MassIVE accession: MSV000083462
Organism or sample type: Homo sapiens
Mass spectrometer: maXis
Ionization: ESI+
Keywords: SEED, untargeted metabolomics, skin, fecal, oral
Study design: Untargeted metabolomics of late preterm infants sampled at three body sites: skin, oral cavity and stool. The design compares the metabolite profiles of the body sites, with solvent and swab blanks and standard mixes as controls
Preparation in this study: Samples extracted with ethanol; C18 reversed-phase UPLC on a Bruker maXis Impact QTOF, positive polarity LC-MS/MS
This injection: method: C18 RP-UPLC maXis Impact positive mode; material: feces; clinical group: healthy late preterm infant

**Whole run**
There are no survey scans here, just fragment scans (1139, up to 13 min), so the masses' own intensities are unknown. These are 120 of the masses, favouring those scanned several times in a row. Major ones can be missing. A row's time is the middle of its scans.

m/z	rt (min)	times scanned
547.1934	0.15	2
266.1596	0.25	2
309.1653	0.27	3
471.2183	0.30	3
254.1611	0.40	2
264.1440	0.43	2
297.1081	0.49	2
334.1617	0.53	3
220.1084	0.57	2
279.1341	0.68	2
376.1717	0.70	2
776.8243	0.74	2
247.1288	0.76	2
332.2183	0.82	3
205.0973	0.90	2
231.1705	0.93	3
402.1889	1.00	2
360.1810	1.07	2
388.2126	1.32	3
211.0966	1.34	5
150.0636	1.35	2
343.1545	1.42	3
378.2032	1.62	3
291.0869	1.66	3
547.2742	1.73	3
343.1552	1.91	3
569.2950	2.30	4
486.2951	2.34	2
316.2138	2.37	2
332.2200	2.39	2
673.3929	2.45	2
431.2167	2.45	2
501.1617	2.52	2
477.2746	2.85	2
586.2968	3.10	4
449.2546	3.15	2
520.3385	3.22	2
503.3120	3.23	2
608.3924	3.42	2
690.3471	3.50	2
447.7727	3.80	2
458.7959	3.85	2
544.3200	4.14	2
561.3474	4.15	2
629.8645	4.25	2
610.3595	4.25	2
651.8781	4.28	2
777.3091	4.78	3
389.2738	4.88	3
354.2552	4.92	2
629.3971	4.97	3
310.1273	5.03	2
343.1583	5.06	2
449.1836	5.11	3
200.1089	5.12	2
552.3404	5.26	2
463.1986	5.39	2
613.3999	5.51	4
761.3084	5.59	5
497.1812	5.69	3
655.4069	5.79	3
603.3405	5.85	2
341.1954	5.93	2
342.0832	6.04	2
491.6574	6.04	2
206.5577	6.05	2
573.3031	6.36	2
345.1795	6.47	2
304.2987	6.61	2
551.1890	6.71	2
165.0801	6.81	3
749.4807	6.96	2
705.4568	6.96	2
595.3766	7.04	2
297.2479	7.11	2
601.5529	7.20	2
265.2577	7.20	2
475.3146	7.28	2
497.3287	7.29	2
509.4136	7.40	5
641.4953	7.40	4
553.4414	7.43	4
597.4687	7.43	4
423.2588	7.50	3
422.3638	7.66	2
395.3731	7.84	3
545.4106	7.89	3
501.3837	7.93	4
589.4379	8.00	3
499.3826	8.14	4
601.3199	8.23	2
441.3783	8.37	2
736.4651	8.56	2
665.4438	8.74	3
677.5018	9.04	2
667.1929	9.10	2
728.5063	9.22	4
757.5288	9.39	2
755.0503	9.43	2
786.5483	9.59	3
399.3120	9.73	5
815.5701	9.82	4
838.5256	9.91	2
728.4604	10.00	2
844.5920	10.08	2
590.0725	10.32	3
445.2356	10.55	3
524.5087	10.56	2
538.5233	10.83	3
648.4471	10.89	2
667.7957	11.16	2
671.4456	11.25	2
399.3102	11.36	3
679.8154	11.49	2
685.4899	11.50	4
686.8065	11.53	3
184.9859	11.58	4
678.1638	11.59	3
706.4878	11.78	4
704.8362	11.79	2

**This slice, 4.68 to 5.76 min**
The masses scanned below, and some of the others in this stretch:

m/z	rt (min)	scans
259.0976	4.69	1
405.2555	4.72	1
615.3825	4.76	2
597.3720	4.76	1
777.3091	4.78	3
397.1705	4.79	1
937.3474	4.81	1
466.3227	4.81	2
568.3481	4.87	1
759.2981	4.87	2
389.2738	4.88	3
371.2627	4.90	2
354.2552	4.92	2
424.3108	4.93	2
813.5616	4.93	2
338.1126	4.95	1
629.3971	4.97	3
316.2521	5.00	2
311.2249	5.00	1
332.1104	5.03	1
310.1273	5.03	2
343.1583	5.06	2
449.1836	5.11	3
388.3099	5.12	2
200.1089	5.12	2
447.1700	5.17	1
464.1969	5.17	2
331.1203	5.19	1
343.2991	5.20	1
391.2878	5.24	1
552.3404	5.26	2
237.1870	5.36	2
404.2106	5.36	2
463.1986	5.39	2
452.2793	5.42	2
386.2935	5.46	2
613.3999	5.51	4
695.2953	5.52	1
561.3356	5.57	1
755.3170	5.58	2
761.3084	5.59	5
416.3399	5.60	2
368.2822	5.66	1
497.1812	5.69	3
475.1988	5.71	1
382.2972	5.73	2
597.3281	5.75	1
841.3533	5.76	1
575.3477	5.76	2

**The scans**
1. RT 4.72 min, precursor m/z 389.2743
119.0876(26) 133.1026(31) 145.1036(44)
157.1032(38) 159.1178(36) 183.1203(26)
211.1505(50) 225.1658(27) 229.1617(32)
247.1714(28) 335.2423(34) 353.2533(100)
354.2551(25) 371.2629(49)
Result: Likely formula C24H40O6 ([M+H-2H2O]+, ion C24H37O4+). Likely class: Steroids and steroid derivatives.
Peaks: 371.2629 C24H35O3+ | 353.2533 C24H33O2+ | 335.2423 C24H31O+ | 247.1714 C16H23O2+ | 229.1617 C16H21O+ | 225.1658 C17H21+ | 211.1505 C16H19+ | 159.1178 C12H15+ | 157.1032 C12H13+ | 145.1036 C11H13+ | 133.1026 C10H13+ | 119.0876 C9H11+
Ranked candidates: 3beta,7alpha,12alpha-Trihydroxychol-5-en-24-oic Acid, CC(CCC(=O)O)C1CCC2C3C(O)C=C4CC(O)CCC4(C)C3CC(O)C12C as [M+H-H2O]+: 11% | CC(CCC(=O)O)C1CCC2C3C(O)C(O)C4CC(O)CCC4(C)C3CC(O)C12C as [M+H-2H2O]+: 5% | CC(CCC(=O)O)C1CCC2C3C(=O)C(O)C4CC(O)CCC4(C)C3CCC12C as [M+H-H2O]+: 4% | none of these: 80%

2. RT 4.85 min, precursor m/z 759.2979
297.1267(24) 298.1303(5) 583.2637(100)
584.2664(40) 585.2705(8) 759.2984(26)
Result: Tentative composition C39H43N4O12+. A better scan would help confirm this.

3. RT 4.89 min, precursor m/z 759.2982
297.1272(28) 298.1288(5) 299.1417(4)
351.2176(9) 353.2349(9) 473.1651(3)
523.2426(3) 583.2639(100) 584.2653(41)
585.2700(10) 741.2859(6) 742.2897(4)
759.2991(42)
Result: Tentative composition C39H43N4O12+. A better scan would help confirm this.

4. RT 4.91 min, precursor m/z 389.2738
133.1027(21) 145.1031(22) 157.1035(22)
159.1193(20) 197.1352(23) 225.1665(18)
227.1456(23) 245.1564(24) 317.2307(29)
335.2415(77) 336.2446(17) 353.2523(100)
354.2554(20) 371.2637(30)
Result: Likely 7-Ketodeoxycholic acid, CC(CCC(=O)O)C1CCC2C3C(=O)CC4CC(O)CCC4(C)C3CC(O)C12C (C24H38O5, [M+H-H2O]+).
Peaks: 371.2637 C24H35O3+ | 353.2523 C24H33O2+ | 335.2415 C24H31O+ | 317.2307 C24H29+ | 245.1564 C16H21O2+ | 227.1456 C16H19O+ | 225.1665 C17H21+ | 197.1352 C15H17+ | 159.1193 C12H15+ | 157.1035 C12H13+ | 145.1031 C11H13+ | 133.1027 C10H13+
Ranked candidates: 7-Ketodeoxycholic acid, CC(CCC(=O)O)C1CCC2C3C(=O)CC4CC(O)CCC4(C)C3CC(O)C12C as [M+H-H2O]+: 75% | 9(11),(5beta)-Cholenic acid-3alpha-ol-12-one, CC(CCC(=O)O)C1CCC2C3CCC4CC(O)CCC4(C)C3=CC(=O)C12C as [M+H]+: 4% | none of these: 21%

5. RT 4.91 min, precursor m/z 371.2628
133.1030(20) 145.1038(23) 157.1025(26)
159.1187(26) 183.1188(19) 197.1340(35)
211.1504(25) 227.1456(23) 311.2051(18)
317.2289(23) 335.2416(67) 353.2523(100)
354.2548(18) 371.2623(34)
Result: Elutes with scan 4, and the two masses fit one molecule, C24H38O5, as [M+H-H2O]+ there and [M+H-2H2O]+ here. The ion is then C24H35O3+.
Peaks: 371.2623 C24H35O3+ precursor | 353.2523 C24H33O2+ | 335.2416 C24H31O+ | 317.2289 C24H29+ | 311.2051 C21H27O2+ | 227.1456 C16H19O+ | 211.1504 C16H19+ | 197.1340 C15H17+ | 183.1188 C14H15+ | 159.1187 C12H15+ | 157.1025 C12H13+ | 133.1030 C10H13+
Ranked candidates for C24H38O5 [M+H-2H2O]+: CC(CCC(=O)O)C1CCC2C3C(=CC(O)C12C)C1(C)CCC(O)CC1CC3O: 12% | CC(CCC(=O)O)C1CCC2C3C(=O)C(O)C4CC(O)CCC4(C)C3CCC12C: 10% | CC(CCC(=O)O)C1CCC2C3C(O)C=C4CC(O)CCC4(C)C3C(O)CC12C: 3% | none of these: 75%

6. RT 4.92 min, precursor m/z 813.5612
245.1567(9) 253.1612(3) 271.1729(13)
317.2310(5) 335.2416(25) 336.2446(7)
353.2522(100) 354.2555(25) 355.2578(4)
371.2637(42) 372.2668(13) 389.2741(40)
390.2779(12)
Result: Appears at about the same time as scan 4, and together they fit one molecule, C24H38O5, as [M+H-H2O]+ there and [2M+H]+ here. So this ion is probably C48H77O10+.
Peaks: 389.2741 C24H37O4+ | 371.2637 C24H35O3+ | 271.1729 C18H23O2+ | 245.1567 C16H21O2+

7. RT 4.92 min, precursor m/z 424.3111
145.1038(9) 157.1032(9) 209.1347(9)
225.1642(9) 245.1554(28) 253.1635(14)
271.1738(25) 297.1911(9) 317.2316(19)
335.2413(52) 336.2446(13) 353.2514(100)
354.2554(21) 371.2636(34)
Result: Comes out with scan 4, and together they fit one molecule, C24H38O5, as [M+H-H2O]+ there and [M+NH4]+ here. Tentatively 7-Ketodeoxycholic acid, CC(CCC(=O)O)C1CCC2C3C(=O)CC4CC(O)CCC4(C)C3CC(O)C12C (C24H38O5, [M+NH4]+).
Peaks: 371.2636 C24H35O3+ | 353.2514 C24H33O2+ | 335.2413 C24H31O+ | 317.2316 C17H33O5+ | 225.1642 C17H21+ | 209.1347 C16H17+ | 157.1032 C12H13+
Ranked candidates for C24H38O5 [M+NH4]+: 7-Ketodeoxycholic acid, CC(CCC(=O)O)C1CCC2C3C(=O)CC4CC(O)CCC4(C)C3CC(O)C12C: 65% | none of these: 35%

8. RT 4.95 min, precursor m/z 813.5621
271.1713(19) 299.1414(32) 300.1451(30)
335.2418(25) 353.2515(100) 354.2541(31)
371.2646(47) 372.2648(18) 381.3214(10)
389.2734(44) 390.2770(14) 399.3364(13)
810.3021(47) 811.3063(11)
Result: Comes out with scan 4, and the two masses fit one molecule, C24H38O5, as [M+H-H2O]+ there and [2M+H]+ here. That would make the ion C48H77O10+.
Peaks: 389.2734 C24H37O4+ | 381.3214 C27H41O+ | 299.1414 C22H19O+ | 271.1713 C18H23O2+

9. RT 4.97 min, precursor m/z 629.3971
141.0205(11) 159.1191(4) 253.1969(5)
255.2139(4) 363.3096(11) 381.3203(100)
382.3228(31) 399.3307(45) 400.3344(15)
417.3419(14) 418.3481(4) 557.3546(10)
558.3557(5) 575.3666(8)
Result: Composition C33H57O11+; not identified further. A better scan would help confirm this.

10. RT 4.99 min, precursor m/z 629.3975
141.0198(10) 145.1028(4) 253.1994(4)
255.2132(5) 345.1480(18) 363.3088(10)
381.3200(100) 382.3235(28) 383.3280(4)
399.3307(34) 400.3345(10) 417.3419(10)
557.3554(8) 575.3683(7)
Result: Likely formula C33H56O11 ([M+H]+, ion C33H57O11+).

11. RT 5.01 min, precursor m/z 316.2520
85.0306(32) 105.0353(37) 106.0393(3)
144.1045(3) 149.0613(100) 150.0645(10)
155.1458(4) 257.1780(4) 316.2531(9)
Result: Tentative composition C17H34NO4+.
Peaks: 316.2531 C17H34NO4+ precursor | 257.1780 C14H25O4+ | 149.0613 C9H9O2+ | 105.0353 C7H5O+ | 85.0306 C4H5O2+

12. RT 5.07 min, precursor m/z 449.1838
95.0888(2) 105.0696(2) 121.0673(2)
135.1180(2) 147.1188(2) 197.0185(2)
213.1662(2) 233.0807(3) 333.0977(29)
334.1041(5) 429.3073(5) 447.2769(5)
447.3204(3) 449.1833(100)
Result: Tentative composition C21H30NaO9+. A better scan would help confirm this.
Peaks: 449.1833 C21H30NaO9+ precursor | 333.0977 C15H18NaO7+ | 213.1662 C16H21+ | 147.1188 C11H15+ | 135.1180 C10H15+

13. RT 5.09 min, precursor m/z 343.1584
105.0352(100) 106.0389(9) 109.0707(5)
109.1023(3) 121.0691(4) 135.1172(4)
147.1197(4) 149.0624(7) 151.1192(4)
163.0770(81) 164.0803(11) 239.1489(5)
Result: Tentatively Di(propylene glycol) dibenzoate, CC(COCC(C)OC(=O)c1ccccc1)OC(=O)c1ccccc1 (C20H22O5, [M+H]+).
Peaks: 163.0770 C10H11O2+ | 105.0352 C7H5O+
Ranked candidates for C20H22O5 [M+H]+: Di(propylene glycol) dibenzoate, CC(COCC(C)OC(=O)c1ccccc1)OC(=O)c1ccccc1: 59% | 2-(2-benzoyloxypropoxy)propyl benzoate, CC(COC(=O)c1ccccc1)OCC(C)OC(=O)c1ccccc1: 11% | 3-(3-benzoyloxypropoxy)propyl benzoate, O=C(OCCCOCCCOC(=O)c1ccccc1)c1ccccc1: 10% | 2-(1-benzoyloxypropan-2-yloxy)propyl benzoate, CC(COC(=O)c1ccccc1)OC(C)COC(=O)c1ccccc1: 9% | none of these: 11%

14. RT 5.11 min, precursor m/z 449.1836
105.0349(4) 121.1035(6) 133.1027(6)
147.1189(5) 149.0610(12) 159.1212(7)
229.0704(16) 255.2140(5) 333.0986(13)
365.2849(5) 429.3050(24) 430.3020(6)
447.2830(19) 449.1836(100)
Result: Tentative composition C21H30NaO9+. A better scan would help confirm this.
Peaks: 449.1836 C21H30NaO9+ precursor | 333.0986 C15H18NaO7+ | 149.0610 C9H9O2+ | 147.1189 C11H15+ | 133.1027 C10H13+ | 121.1035 C9H13+ | 105.0349 C7H5O+

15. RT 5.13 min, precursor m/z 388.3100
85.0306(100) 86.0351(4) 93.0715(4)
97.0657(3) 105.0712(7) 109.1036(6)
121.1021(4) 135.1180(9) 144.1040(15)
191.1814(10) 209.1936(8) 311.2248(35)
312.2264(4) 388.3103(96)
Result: A weak lead: CAR 14:0;O, C21H41NO5, [M+H]+.
Peaks: 388.3103 C21H42NO5+ precursor | 311.2248 C18H31O4+ | 191.1814 C14H23+ | 144.1040 C7H14NO2+ | 135.1180 C10H15+ | 121.1021 C9H13+ | 105.0712 C8H9+ | 85.0306 C4H5O2+

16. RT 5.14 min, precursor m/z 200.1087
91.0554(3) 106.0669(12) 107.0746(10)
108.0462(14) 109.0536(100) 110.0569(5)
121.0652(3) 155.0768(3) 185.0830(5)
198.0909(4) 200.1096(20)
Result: Tentatively 3-(4-methylanilino)phenol, Cc1ccc(Nc2cccc(O)c2)cc1 or a related isomer (C13H13NO, [M+H]+).
Peaks: 200.1096 C13H14NO+ precursor | 108.0462 C6H6NO+ | 106.0669 C7H8N+

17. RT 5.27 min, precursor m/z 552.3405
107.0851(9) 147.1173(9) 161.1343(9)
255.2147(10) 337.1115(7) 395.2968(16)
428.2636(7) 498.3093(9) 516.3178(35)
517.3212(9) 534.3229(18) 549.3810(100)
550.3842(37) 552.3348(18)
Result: Tentative composition C30H50NO6S+. A better scan would help confirm this. Much of the strong signal is not assigned to this ion.

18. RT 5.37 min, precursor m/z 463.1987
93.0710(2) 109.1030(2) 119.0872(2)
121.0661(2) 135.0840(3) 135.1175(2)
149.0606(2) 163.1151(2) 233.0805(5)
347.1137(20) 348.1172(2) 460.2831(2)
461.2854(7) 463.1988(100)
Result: Tentative composition C22H32NaO9+. A better scan would help confirm this.
Peaks: 463.1988 C22H32NaO9+ precursor | 347.1137 C16H20NaO7+ | 149.0606 C9H9O2+ | 135.1175 C10H15+ | 121.0661 C8H9O+ | 119.0872 C9H11+ | 109.1030 C8H13+ | 93.0710 C7H9+

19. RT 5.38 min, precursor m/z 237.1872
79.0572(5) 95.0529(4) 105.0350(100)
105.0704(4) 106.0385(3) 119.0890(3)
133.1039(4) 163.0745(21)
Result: Likely formula C15H24O2 ([M+H]+, ion C15H25O2+). A better scan would help confirm this.
Peaks: 105.0704 C8H9+ | 105.0350 C7H5O+

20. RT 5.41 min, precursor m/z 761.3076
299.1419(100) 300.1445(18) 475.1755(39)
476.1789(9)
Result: Tentatively Bilirubin glucuronide, C=CC1=C(C)C(=Cc2[nH]c(Cc3[nH]c(C=C4NC(=O)C(C)=C4C=C)c(C)c3CCC(=O)O)c(CCC(=O)OC3OC(C(=O)O)C(O)C(O)C3O)c2C)NC1=O or a related isomer (C39H44N4O12, [M+H]+).
Ranked candidates for C39H44N4O12 [M+H]+: Bilirubin glucuronide, C=CC1=C(C)C(=Cc2[nH]c(Cc3[nH]c(C=C4NC(=O)C(C)=C4C=C)c(C)c3CCC(=O)O)c(CCC(=O)OC3OC(C(=O)O)C(O)C(O)C3O)c2C)NC1=O: 23% | mono(glucosyluronic acid)bilirubin, C=CC1=C(C)C(=Cc2[nH]c(Cc3[nH]c(C=C4NC(=O)C(C)=C4C=C)c(C)c3CCC(=O)OC3OC(C(=O)O)C(O)C(O)C3O)c(CCC(=O)O)c2C)NC1=O: 21% | C=CC1=C(C)C(=Cc2[nH]c(Cc3[nH]c(C=C4NC(=O)C(C)=C4C=C)c(C)c3CCC(=O)O)c(CCC(=O)OC3C(O)C(O)OC(C(=O)O)C3O)c2C)NC1=O: 3% | C=CC1=C(C)C(=Cc2[nH]c(Cc3[nH]c(C=C4NC(=O)C(C)=C4C=C)c(C)c3CCC(=O)O)c(CCC(=O)OC3C(O)OC(C(=O)O)C(O)C3O)c2C)NC1=O: 3% | none of these: 50%

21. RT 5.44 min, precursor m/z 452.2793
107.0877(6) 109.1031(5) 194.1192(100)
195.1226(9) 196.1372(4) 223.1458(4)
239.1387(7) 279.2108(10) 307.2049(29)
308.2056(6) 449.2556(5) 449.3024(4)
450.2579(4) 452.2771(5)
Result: Fragments with one fitting formula: 107.0877 C8H11+. Candidate ion formulas, none certain: C21H43NO7P+, score 0.39; C20H42N3O6S+, score 0.11. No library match.

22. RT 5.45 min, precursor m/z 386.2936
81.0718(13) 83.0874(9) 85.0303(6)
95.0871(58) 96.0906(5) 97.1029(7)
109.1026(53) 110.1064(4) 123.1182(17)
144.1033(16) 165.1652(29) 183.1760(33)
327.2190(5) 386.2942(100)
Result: Likely formula C21H39NO5 ([M+H]+, ion C21H40NO5+).
Peaks: 386.2942 C21H40NO5+ precursor | 327.2190 C18H31O5+ | 183.1760 C12H23O+ | 165.1652 C12H21+ | 144.1033 C7H14NO2+ | 123.1182 C9H15+ | 109.1026 C8H13+ | 97.1029 C7H13+ | 95.0871 C7H11+ | 85.0303 C4H5O2+ | 83.0874 C6H11+ | 81.0718 C6H9+

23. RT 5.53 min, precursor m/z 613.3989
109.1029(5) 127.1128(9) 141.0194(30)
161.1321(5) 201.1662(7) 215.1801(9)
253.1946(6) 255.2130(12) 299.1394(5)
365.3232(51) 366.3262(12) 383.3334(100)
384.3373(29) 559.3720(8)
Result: Likely formula C33H56O10 ([M+H]+, ion C33H57O10+).
Peaks: 559.3720 C33H51O7+ | 383.3334 C27H43O+ | 255.2130 C19H27+ | 253.1946 C19H25+ | 215.1801 C16H23+ | 201.1662 C15H21+ | 161.1321 C12H17+ | 141.0194 C6H5O4+ | 127.1128 C8H15O+ | 109.1029 C8H13+

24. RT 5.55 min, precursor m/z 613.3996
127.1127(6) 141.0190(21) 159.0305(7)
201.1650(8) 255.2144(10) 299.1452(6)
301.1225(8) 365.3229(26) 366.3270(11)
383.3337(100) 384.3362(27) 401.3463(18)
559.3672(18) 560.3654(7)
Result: Tentatively cholestane-3,7,12,25-tetrol-3-glucuronide, CC(CCCC(C)(C)O)C1CCC2C3C(O)CC4CC(OC5OC(C(=O)O)C(O)C(O)C5O)CCC4(C)C3CC(O)C12C or a related isomer (C33H56O10, [M+H]+).
Peaks: 559.3672 C33H51O7+ | 401.3463 C27H45O2+ | 383.3337 C27H43O+ | 301.1225 C21H17O2+ | 299.1452 C22H19O+ | 255.2144 C19H27+ | 201.1650 C15H21+ | 159.0305 C6H7O5+ | 141.0190 C6H5O4+ | 127.1127 C8H15O+
Ranked candidates for C33H56O10 [M+H]+: cholestane-3,7,12,25-tetrol-3-glucuronide, CC(CCCC(C)(C)O)C1CCC2C3C(O)CC4CC(OC5OC(C(=O)O)C(O)C(O)C5O)CCC4(C)C3CC(O)C12C: 20% | none of these: 80%

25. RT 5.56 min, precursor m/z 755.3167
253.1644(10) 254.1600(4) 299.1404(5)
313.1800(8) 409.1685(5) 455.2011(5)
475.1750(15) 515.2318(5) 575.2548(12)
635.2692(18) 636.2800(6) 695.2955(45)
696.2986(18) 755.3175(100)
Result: Tentative composition C34H52NaO17+.
Peaks: 755.3175 C34H52NaO17+ precursor | 455.2011 C24H32NaO7+ | 253.1644 C11H25O6+

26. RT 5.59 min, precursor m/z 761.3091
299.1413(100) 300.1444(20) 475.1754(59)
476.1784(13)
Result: Tentative composition C39H45N4O12+.

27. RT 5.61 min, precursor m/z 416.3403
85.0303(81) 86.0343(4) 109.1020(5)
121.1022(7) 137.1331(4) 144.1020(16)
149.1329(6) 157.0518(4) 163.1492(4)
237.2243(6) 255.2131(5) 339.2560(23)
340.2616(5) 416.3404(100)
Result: Likely the lipid CAR 16:0;O (C23H45NO5, [M+H]+).
Peaks: 416.3404 C23H46NO5+ precursor | 339.2560 C20H35O4+ | 237.2243 C16H29O+ | 163.1492 C12H19+ | 157.0518 C7H9O4+ | 149.1329 C11H17+ | 144.1020 C7H14NO2+ | 137.1331 C10H17+ | 121.1022 C9H13+ | 109.1020 C8H13+ | 85.0303 C4H5O2+

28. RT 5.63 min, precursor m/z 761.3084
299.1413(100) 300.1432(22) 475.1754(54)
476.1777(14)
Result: Tentative composition C39H45N4O12+.

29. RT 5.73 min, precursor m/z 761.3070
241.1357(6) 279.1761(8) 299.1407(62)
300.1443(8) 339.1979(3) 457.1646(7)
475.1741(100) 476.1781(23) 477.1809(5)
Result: Likely formula C39H44N4O12 ([M+H]+, ion C39H45N4O12+). Likely class: Tetrapyrroles and derivatives.
Peaks: 299.1407 C17H19N2O3+ | 279.1761 C20H23O+ | 241.1357 C15H17N2O+
Ranked candidates for C39H44N4O12 [M+H]+: Bilirubin glucuronide, C=CC1=C(C)C(=Cc2[nH]c(Cc3[nH]c(C=C4NC(=O)C(C)=C4C=C)c(C)c3CCC(=O)O)c(CCC(=O)OC3OC(C(=O)O)C(O)C(O)C3O)c2C)NC1=O: 22% | mono(glucosyluronic acid)bilirubin, C=CC1=C(C)C(=Cc2[nH]c(Cc3[nH]c(C=C4NC(=O)C(C)=C4C=C)c(C)c3CCC(=O)OC3OC(C(=O)O)C(O)C(O)C3O)c(CCC(=O)O)c2C)NC1=O: 13% | C=CC1=C(C)C(=Cc2[nH]c(Cc3[nH]c(C=C4NC(=O)C(C)=C4C=C)c(C)c3CCC(=O)O)c(CCC(=O)OC3C(O)OC(C(=O)O)C(O)C3O)c2C)NC1=O: 12% | C=CC1=C(C)C(=Cc2[nH]c(Cc3[nH]c(C=C4NC(=O)C(C)=C4C=C)c(C)c3CCC(=O)OC3C(O)C(O)OC(C(=O)O)C3O)c(CCC(=O)O)c2C)NC1=O: 4% | C=CC1=C(C)C(=Cc2[nH]c(Cc3[nH]c(C=C4NC(=O)C(C)=C4C=C)c(C)c3CCC(=O)O)c(CCC(=O)OC3C(O)C(O)OC(C(=O)O)C3O)c2C)NC1=O: 3% | none of these: 46%

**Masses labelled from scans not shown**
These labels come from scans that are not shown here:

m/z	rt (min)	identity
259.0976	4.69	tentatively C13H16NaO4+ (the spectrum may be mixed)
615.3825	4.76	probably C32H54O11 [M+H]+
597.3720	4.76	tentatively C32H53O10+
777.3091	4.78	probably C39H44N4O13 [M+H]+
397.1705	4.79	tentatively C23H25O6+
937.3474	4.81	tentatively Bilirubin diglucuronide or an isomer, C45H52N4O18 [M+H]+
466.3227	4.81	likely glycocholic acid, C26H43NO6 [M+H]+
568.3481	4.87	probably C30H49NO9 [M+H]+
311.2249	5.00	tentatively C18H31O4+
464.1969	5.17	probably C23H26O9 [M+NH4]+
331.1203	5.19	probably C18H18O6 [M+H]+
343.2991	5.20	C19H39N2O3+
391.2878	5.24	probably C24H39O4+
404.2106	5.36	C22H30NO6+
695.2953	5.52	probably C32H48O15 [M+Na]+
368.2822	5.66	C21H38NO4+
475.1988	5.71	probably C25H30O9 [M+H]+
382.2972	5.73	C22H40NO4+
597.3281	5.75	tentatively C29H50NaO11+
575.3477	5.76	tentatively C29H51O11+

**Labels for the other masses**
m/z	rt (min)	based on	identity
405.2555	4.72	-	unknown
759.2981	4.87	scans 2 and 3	tentatively C39H43N4O12+
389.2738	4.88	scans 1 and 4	likely 7-Ketodeoxycholic acid, C24H38O5 [M+H-H2O]+
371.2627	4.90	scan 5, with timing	probably [M+H-2H2O]+ of the molecule that gives 389.2738 (likely 7-Ketodeoxycholic acid)
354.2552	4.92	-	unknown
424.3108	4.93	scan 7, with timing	probably [M+NH4]+ of the molecule that gives 389.2738 (likely 7-Ketodeoxycholic acid)
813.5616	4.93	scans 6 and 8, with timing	probably [2M+H]+ of the molecule that gives 389.2738 (likely 7-Ketodeoxycholic acid)
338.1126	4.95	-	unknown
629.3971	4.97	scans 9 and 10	probably C33H56O11 [M+H]+
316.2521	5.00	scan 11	tentatively C17H34NO4+
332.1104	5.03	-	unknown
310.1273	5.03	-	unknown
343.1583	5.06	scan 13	tentatively Di(propylene glycol) dibenzoate, C20H22O5 [M+H]+, usually a lab contaminant
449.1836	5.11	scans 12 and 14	tentatively C21H30NaO9+
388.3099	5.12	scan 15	tentatively CAR 14:0;O, C21H41NO5 [M+H]+
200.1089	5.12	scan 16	tentatively 3-(4-methylanilino)phenol or an isomer, C13H13NO [M+H]+
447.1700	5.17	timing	probably [M+H]+ of the molecule that gives 464.1969 (C23H26O9)
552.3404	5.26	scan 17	tentatively C30H50NO6S+ (the spectrum may be mixed)
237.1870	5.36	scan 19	probably C15H24O2 [M+H]+
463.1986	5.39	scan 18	tentatively C22H32NaO9+
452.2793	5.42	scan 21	unknown
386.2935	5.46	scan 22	probably C21H39NO5 [M+H]+
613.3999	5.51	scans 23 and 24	tentatively cholestane-3,7,12,25-tetrol-3-glucuronide or an isomer, C33H56O10 [M+H]+
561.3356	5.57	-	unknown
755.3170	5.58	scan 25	tentatively C34H52NaO17+
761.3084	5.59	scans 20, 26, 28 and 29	tentatively Bilirubin glucuronide or an isomer, C39H44N4O12 [M+H]+
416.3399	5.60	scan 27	likely CAR 16:0;O, C23H45NO5 [M+H]+
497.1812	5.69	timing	probably [M+Na]+ of the molecule that gives 475.1988 (C25H30O9)
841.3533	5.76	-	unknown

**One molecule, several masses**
- At 4.88 min, 4 masses probably come from one molecule, likely 7-Ketodeoxycholic acid (C24H38O5): 389.2738 [M+H-H2O]+, 424.3108 [M+NH4]+, 371.2627 [M+H-2H2O]+ and 813.5616 [2M+H]+.
- At 5.17 min, 2 masses probably come from one molecule, C23H26O9: 464.1969 [M+NH4]+ and 447.1700 [M+H]+.
- At 5.71 min, 2 masses probably come from one molecule, C25H30O9: 475.1988 [M+H]+ and 497.1812 [M+Na]+.